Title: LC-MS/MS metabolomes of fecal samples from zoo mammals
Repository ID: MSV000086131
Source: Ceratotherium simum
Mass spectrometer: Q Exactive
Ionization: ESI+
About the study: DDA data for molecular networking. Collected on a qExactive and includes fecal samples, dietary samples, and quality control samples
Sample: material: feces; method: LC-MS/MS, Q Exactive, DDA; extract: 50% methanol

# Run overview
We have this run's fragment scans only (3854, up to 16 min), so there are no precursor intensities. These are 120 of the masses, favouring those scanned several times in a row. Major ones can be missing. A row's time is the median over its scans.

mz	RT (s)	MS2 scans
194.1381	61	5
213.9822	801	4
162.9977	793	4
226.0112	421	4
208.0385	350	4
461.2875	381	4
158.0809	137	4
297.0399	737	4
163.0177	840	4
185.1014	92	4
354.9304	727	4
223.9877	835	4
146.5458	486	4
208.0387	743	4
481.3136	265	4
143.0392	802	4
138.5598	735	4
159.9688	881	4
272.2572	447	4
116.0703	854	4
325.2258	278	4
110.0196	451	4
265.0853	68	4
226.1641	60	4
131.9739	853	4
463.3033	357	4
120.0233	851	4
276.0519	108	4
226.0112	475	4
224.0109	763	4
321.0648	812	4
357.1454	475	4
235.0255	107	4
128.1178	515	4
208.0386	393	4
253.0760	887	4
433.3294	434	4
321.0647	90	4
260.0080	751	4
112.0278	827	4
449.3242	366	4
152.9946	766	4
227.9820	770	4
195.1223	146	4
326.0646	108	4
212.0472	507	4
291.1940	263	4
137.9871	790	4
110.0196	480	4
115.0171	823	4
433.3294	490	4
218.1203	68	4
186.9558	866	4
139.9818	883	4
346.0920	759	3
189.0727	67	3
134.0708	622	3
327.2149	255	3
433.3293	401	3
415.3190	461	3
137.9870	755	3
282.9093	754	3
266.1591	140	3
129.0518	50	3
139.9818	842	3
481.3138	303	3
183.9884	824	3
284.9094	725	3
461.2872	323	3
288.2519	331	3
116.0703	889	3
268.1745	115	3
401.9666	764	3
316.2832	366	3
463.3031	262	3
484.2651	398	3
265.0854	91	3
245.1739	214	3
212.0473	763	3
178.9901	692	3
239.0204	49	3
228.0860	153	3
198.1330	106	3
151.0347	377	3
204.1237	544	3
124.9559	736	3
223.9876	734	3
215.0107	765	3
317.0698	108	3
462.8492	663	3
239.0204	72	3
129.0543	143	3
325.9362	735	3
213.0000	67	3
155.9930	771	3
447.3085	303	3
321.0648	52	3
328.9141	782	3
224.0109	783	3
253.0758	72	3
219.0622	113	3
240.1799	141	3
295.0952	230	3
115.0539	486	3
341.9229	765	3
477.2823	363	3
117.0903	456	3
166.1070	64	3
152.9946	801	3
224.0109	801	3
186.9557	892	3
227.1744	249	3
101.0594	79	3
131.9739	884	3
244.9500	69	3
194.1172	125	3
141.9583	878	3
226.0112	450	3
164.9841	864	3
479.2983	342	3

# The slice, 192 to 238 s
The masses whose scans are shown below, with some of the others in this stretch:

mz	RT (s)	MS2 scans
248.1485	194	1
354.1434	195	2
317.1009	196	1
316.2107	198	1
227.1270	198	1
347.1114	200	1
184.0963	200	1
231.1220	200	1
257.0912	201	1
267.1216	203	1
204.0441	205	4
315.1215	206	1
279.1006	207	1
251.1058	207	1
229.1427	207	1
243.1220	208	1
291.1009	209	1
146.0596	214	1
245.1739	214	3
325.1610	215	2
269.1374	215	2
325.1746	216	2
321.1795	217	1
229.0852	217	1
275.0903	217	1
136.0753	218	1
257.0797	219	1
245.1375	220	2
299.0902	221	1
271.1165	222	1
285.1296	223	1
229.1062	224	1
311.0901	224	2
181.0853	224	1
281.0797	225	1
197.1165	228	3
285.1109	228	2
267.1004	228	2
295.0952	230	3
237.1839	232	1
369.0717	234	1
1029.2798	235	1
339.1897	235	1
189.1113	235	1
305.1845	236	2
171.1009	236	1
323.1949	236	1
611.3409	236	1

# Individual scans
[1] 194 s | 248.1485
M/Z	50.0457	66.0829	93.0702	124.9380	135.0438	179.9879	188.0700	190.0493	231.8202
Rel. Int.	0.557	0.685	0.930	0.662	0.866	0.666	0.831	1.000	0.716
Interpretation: The ion is C11H22NO5+. This scan alone may not settle the call.

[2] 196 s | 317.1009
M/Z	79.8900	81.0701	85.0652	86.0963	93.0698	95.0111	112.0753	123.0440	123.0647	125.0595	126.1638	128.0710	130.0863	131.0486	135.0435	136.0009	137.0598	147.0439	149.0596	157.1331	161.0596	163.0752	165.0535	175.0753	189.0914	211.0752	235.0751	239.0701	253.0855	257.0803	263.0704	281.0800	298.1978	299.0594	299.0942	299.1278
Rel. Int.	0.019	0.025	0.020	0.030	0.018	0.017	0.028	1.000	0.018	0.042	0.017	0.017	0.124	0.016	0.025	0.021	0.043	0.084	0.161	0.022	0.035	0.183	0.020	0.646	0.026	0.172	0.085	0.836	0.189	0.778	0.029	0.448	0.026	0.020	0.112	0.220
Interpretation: C17H17O6+; most likely C17H16O6 as [M+H]+. No structure assigned. (p = 0.81).
Peaks:
123.0440: C7H7O2+
125.0595: C7H9O2+
137.0598: C8H9O2+
147.0439: C9H7O2+
149.0596: C9H9O2+
163.0752: C10H11O2+
175.0753: C11H11O2+
211.0752: C14H11O2+
235.0751: C16H11O2+
239.0701: C15H11O3+ loss of C2H6O3
253.0855: C16H13O3+ loss of CH2O2 + H2O
257.0803: C15H13O4+ loss of C2H4O2
281.0800: C17H13O4+ loss of 2 H2O

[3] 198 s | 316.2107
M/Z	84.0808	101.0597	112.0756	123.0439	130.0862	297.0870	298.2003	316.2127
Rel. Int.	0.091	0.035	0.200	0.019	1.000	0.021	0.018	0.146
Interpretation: C16H30NO5+; most likely C16H29NO5 as [M+H]+. No structure assigned. (p = 0.73).
Peaks:
84.0808: C5H10N+
112.0756: C6H10NO+
130.0862: C6H12NO2+
316.2127: precursor

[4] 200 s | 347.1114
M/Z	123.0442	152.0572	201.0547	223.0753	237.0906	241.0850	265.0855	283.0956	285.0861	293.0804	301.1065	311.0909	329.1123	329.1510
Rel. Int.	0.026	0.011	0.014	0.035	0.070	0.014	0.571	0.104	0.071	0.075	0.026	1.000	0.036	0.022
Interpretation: C18H19O7+; most likely C18H18O7 as [M+H]+. No structure assigned. (p = 0.93).
Peaks:
237.0906: C16H13O2+
265.0855: C17H13O3+
283.0956: C17H15O4+ loss of CH2O2 + H2O
293.0804: C18H13O4+ loss of 3 H2O
311.0909: C18H15O5+ loss of 2 H2O
Candidates for C18H18O7 [M+H]+, with the chance of each:
Icacenone, O=C1CC2C(CC3OC(=O)C4C3C23COC4(O)C(O)C3)c2occc21, p=10%
O=C1OCC(C(O)c2ccc(O)c(O)c2)C1Cc1ccc(O)c(O)c1, p=6%
O=C(O)CCCC1=C(CCCC(=O)O)C(=O)c2c(O)cccc2C1=O, p=3%
not listed, p=81%

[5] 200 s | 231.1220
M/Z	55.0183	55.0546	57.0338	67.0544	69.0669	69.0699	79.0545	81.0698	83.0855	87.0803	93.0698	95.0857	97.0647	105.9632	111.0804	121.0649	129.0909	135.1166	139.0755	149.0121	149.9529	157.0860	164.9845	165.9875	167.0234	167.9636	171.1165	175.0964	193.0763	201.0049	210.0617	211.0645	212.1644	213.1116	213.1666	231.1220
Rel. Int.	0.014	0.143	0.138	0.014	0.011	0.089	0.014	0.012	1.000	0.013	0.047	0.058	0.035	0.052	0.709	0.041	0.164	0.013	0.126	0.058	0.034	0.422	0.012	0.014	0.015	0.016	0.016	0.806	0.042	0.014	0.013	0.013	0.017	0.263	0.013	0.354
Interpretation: The ion is C11H19O5+. (p = 0.99).
Peaks:
55.0546: C4H7+
57.0338: C3H5O+
69.0699: C5H9+
83.0855: C6H11+
93.0698: C7H9+
95.0857: C7H11+
111.0804: C7H11O+
121.0649: C8H9O+
129.0909: C7H13O2+
139.0755: C8H11O2+ loss of C3H8O3
157.0860: C8H13O3+ loss of C3H6O2
175.0964: C8H15O4+ loss of C3H4O
213.1116: C11H17O4+ loss of H2O
231.1220: precursor
Candidates for C11H18O5 [M+H]+, with the chance of each:
8-(oxiran-2-ylmethoxy)-8-oxooctanoic acid, O=C(O)CCCCCCC(=O)OCC1CO1, p=24%
O=C1CCCCCCC(=O)OC(CO)CO1 (in silico), p=3%
not listed, p=73%

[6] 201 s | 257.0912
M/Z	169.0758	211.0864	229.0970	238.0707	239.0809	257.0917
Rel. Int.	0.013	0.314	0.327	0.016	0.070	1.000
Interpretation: C14H13N2O3+; most likely C14H12N2O3 as [M+H]+. No structure assigned. (p = 0.99).
Peaks:
211.0864: C13H11N2O+ loss of CH2O2
229.0970: C13H13N2O2+ loss of CO
239.0809: C14H11N2O2+ loss of H2O
257.0917: precursor

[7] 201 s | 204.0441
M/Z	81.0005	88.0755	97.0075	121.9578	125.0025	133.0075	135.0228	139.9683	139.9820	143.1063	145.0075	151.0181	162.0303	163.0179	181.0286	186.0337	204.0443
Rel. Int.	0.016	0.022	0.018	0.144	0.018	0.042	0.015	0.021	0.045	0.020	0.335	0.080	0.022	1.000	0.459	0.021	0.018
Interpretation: The ion is C14H6NO+. May be an in-source fragment. (p = 0.98)

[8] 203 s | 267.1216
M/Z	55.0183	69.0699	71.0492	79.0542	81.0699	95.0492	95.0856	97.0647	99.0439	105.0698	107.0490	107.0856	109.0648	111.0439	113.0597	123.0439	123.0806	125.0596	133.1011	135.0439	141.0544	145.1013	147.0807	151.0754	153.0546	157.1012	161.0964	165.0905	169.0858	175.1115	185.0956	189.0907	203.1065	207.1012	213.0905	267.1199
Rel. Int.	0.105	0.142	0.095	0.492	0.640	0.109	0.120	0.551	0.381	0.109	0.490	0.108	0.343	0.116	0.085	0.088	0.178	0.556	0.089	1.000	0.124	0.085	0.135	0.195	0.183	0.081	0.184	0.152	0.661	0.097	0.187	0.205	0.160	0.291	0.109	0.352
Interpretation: The ion is C14H19O5+. (p = 1.00).
Peaks:
55.0183: C3H3O+
69.0699: C5H9+
71.0492: C4H7O+
79.0542: C6H7+
81.0699: C6H9+
95.0492: C6H7O+
95.0856: C7H11+
97.0647: C6H9O+
99.0439: C5H7O2+
105.0698: C8H9+
107.0490: C7H7O+
107.0856: C8H11+
109.0648: C7H9O+
111.0439: C6H7O2+
113.0597: C6H9O2+
123.0439: C7H7O2+
123.0806: C8H11O+
125.0596: C7H9O2+
133.1011: C10H13+
135.0439: C8H7O2+
141.0544: C7H9O3+
145.1013: C11H13+
147.0807: C10H11O+
151.0754: C9H11O2+
153.0546: C8H9O3+
157.1012: C12H13+
161.0964: C11H13O+
165.0905: C10H13O2+
169.0858: C9H13O3+ loss of C5H6O2
175.1115: C12H15O+ loss of C2H4O4
185.0956: C13H13O+
189.0907: C12H13O2+ loss of C2H6O3
203.1065: C13H15O2+ loss of CH2O2 + H2O
207.1012: C12H15O3+ loss of C2H4O2
213.0905: C14H13O2+ loss of 3 H2O
267.1199: precursor

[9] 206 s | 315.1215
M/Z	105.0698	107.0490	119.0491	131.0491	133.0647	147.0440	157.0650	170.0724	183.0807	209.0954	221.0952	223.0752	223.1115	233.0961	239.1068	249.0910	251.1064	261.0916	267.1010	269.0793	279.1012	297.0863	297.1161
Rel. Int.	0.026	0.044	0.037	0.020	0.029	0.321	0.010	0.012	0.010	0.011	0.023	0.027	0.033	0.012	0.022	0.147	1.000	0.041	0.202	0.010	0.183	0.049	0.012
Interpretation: C18H19O5+; most likely C18H18O5 as [M+H]+. No structure assigned. (p = 0.90).
Peaks:
107.0490: C7H7O+
147.0440: C9H7O2+
249.0910: C17H13O2+
251.1064: C17H15O2+ loss of CH2O2 + H2O
261.0916: C18H13O2+ loss of 3 H2O
267.1010: C17H15O3+ loss of CH4O2
279.1012: C18H15O3+ loss of 2 H2O

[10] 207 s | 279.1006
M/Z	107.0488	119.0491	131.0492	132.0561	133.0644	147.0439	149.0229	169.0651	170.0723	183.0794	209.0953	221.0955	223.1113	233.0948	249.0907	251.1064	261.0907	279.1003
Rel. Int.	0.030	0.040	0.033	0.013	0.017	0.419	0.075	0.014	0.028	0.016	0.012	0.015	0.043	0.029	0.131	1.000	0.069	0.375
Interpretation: Appears at about the same time as scan 9, and the two masses fit one molecule, C18H18O5, as [M+H]+ there and [M+H-2H2O]+ here. That would make the ion C18H15O3+.
Peaks:
119.0491: C8H7O+
147.0439: C9H7O2+
149.0229: C8H5O3+
223.1113: C16H15O+ loss of C2O2
249.0907: C17H13O2+ loss of CH2O
251.1064: C17H15O2+ loss of CO
261.0907: C18H13O2+ loss of H2O
279.1003: precursor

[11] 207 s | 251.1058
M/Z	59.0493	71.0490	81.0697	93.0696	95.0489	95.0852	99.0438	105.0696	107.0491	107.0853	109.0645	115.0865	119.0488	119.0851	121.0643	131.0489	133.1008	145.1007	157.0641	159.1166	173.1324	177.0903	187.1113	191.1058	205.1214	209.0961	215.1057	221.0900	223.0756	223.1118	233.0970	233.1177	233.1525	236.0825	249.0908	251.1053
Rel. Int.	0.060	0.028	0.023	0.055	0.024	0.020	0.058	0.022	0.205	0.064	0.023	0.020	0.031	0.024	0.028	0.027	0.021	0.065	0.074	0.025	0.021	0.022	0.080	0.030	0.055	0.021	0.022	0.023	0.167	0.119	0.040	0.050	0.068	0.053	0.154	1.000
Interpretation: The ion is C17H15O2+. (p = 0.99).
Peaks:
59.0493: C3H7O+
71.0490: C4H7O+
81.0697: C6H9+
93.0696: C7H9+
95.0489: C6H7O+
99.0438: C5H7O2+
105.0696: C8H9+
107.0491: C7H7O+
109.0645: C7H9O+
119.0488: C8H7O+
119.0851: C9H11+
121.0643: C8H9O+
131.0489: C9H7O+
157.0641: C11H9O+ loss of C6H6O
209.0961: C15H13O+ loss of C2H2O
223.0756: C15H11O2+ loss of C2H4
223.1118: C16H15O+ loss of CO
233.0970: C17H13O+ loss of H2O
236.0825: C16H12O2+•
251.1053: precursor

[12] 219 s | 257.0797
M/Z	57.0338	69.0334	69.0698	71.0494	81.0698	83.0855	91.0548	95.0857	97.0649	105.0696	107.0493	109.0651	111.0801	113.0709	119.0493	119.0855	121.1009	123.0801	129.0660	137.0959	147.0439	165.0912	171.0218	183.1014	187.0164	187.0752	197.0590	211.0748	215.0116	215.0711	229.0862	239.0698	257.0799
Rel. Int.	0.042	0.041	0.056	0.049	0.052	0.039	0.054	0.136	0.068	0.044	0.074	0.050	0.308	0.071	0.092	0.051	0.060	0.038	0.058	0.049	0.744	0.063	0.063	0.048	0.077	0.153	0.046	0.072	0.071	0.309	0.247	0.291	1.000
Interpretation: C15H13O4+; most likely C15H12O4 as [M+H]+. No structure assigned. (p = 0.83).
Peaks:
57.0338: C3H5O+
69.0334: C4H5O+
71.0494: C4H7O+
91.0548: C7H7+
105.0696: C8H9+
107.0493: C7H7O+
109.0651: C7H9O+
119.0493: C8H7O+
147.0439: C9H7O2+
187.0752: C12H11O2+ loss of C3H2O2
197.0590: C13H9O2+ loss of C2H4O2
211.0748: C14H11O2+ loss of CH2O2
215.0711: C13H11O3+ loss of C2H2O
229.0862: C14H13O3+ loss of CO
239.0698: C15H11O3+ loss of H2O
257.0799: precursor

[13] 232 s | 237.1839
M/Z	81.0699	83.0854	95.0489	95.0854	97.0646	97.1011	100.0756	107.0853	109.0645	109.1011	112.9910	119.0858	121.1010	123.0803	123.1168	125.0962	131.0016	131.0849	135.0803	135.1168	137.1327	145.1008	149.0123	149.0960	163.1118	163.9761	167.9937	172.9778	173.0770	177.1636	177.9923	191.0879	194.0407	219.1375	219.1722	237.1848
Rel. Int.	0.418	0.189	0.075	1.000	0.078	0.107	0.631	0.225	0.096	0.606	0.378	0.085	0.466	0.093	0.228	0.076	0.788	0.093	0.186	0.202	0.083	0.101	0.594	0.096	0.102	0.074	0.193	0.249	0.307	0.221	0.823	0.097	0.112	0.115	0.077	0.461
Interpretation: C15H25O2+; most likely C15H24O2 as [M+H]+. No structure assigned.

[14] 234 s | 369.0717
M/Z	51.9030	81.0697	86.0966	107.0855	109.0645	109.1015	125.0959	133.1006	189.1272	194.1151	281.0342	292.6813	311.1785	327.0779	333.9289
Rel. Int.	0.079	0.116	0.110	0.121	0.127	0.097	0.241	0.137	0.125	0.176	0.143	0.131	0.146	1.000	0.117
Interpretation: By mass alone: 133.1006 C10H13+, 125.0959 C8H13O+, 109.1015 C8H13+, 109.0645 C7H9O+, 107.0855 C8H11+, 86.0966 C5H12N+, 81.0697 C6H9+.

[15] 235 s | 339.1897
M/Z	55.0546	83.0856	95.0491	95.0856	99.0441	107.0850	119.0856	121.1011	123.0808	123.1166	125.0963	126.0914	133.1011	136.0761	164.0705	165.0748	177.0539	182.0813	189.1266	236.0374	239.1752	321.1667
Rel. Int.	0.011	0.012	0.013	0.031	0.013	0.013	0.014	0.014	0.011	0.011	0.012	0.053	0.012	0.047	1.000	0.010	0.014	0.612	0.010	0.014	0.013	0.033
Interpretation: By mass alone: 126.0914 C7H12NO+. Candidate ion formulas, none certain: C17H27N2O5+ 0.41.

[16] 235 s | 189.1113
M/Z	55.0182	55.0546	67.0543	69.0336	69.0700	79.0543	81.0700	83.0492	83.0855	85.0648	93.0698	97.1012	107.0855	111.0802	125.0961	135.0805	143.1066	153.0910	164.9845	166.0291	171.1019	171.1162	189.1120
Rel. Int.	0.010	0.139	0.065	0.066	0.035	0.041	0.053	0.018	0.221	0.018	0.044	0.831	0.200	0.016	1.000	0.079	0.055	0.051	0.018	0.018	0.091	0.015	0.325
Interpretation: [M+H]+ of Azelaic acid (C9H16O4); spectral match. O=C(O)CCCCCCCC(=O)O.
Peaks:
55.0182: C3H3O+
55.0546: C4H7+
67.0543: C5H7+
69.0336: C4H5O+
69.0700: C5H9+
79.0543: C6H7+
81.0700: C6H9+
83.0492: C5H7O+
83.0855: C6H11+
93.0698: C7H9+
97.1012: C7H13+ loss of C2H4O4
107.0855: C8H11+
111.0802: C7H11O+ loss of C2H6O3
125.0961: C8H13O+ loss of CH2O2 + H2O
135.0805: C9H11O+ loss of 3 H2O
143.1066: C8H15O2+ loss of CH2O2
153.0910: C9H13O2+ loss of 2 H2O
171.1019: C9H15O3+ loss of H2O
189.1120: precursor

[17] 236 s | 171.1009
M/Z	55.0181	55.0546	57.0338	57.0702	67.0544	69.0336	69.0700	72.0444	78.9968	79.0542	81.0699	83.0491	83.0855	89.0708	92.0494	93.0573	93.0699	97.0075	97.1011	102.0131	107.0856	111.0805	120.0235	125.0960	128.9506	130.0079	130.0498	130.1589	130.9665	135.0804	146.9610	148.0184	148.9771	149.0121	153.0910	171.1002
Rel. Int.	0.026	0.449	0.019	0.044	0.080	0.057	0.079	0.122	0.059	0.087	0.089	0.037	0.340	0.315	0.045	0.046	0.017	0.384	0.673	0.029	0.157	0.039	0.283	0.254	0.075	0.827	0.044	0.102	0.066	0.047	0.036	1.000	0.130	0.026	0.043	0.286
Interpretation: Comes out with scan 16, and the two masses fit one molecule, C9H16O4, as [M+H]+ there and [M+H-H2O]+ here. So this ion is probably C9H15O3+.

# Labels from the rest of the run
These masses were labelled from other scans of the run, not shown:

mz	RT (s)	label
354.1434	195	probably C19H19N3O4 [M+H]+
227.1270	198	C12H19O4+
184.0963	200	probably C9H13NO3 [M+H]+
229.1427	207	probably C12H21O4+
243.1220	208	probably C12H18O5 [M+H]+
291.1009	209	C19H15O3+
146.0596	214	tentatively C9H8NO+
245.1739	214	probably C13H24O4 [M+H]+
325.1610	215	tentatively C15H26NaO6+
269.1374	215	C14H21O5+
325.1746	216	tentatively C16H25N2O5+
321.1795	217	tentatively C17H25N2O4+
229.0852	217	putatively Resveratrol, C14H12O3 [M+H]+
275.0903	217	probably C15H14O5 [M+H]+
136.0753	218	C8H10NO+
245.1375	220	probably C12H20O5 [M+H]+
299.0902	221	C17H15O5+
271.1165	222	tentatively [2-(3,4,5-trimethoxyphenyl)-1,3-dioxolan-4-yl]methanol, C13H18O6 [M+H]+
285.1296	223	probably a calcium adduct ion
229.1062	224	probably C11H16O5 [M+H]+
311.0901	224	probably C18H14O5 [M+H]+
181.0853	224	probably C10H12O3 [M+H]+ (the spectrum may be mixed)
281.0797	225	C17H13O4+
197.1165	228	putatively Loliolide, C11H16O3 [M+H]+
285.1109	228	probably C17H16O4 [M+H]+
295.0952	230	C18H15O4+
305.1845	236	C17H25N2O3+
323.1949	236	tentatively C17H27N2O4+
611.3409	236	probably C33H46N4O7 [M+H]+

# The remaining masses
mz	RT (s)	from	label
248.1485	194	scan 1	probably C11H22NO5+
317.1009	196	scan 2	probably C17H16O6 [M+H]+
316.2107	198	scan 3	probably C16H29NO5 [M+H]+
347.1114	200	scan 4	probably C18H18O7 [M+H]+
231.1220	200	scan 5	C11H19O5+
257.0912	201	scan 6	probably C14H12N2O3 [M+H]+
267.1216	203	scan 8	C14H19O5+
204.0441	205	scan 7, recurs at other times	probably C14H6NO+ (perhaps background, or a peak's tail)
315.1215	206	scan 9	probably C18H18O5 [M+H]+
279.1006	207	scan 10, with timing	probably [M+H-2H2O]+ of the molecule that gives 315.1215 (C18H18O5)
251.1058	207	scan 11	C17H15O2+
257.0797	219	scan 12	probably C15H12O4 [M+H]+
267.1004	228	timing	probably [M+H-H2O]+ of the molecule that gives 285.1109 (C17H16O4)
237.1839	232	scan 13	probably C15H24O2 [M+H]+
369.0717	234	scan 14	not assigned
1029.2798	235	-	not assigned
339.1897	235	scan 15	not assigned
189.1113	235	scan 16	putatively Azelaic acid, C9H16O4 [M+H]+
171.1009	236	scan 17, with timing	probably [M+H-H2O]+ of the molecule that gives 189.1113 (putatively Azelaic acid)

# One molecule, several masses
- At 206 s, 2 masses probably come from one molecule, C18H18O5: 315.1215 [M+H]+ and 279.1006 [M+H-2H2O]+.
- At 228 s, 2 masses probably come from one molecule, C17H16O4: 285.1109 [M+H]+ and 267.1004 [M+H-H2O]+.
- At 235 s, 2 masses probably come from one molecule, putatively Azelaic acid (C9H16O4): 189.1113 [M+H]+ and 171.1009 [M+H-H2O]+.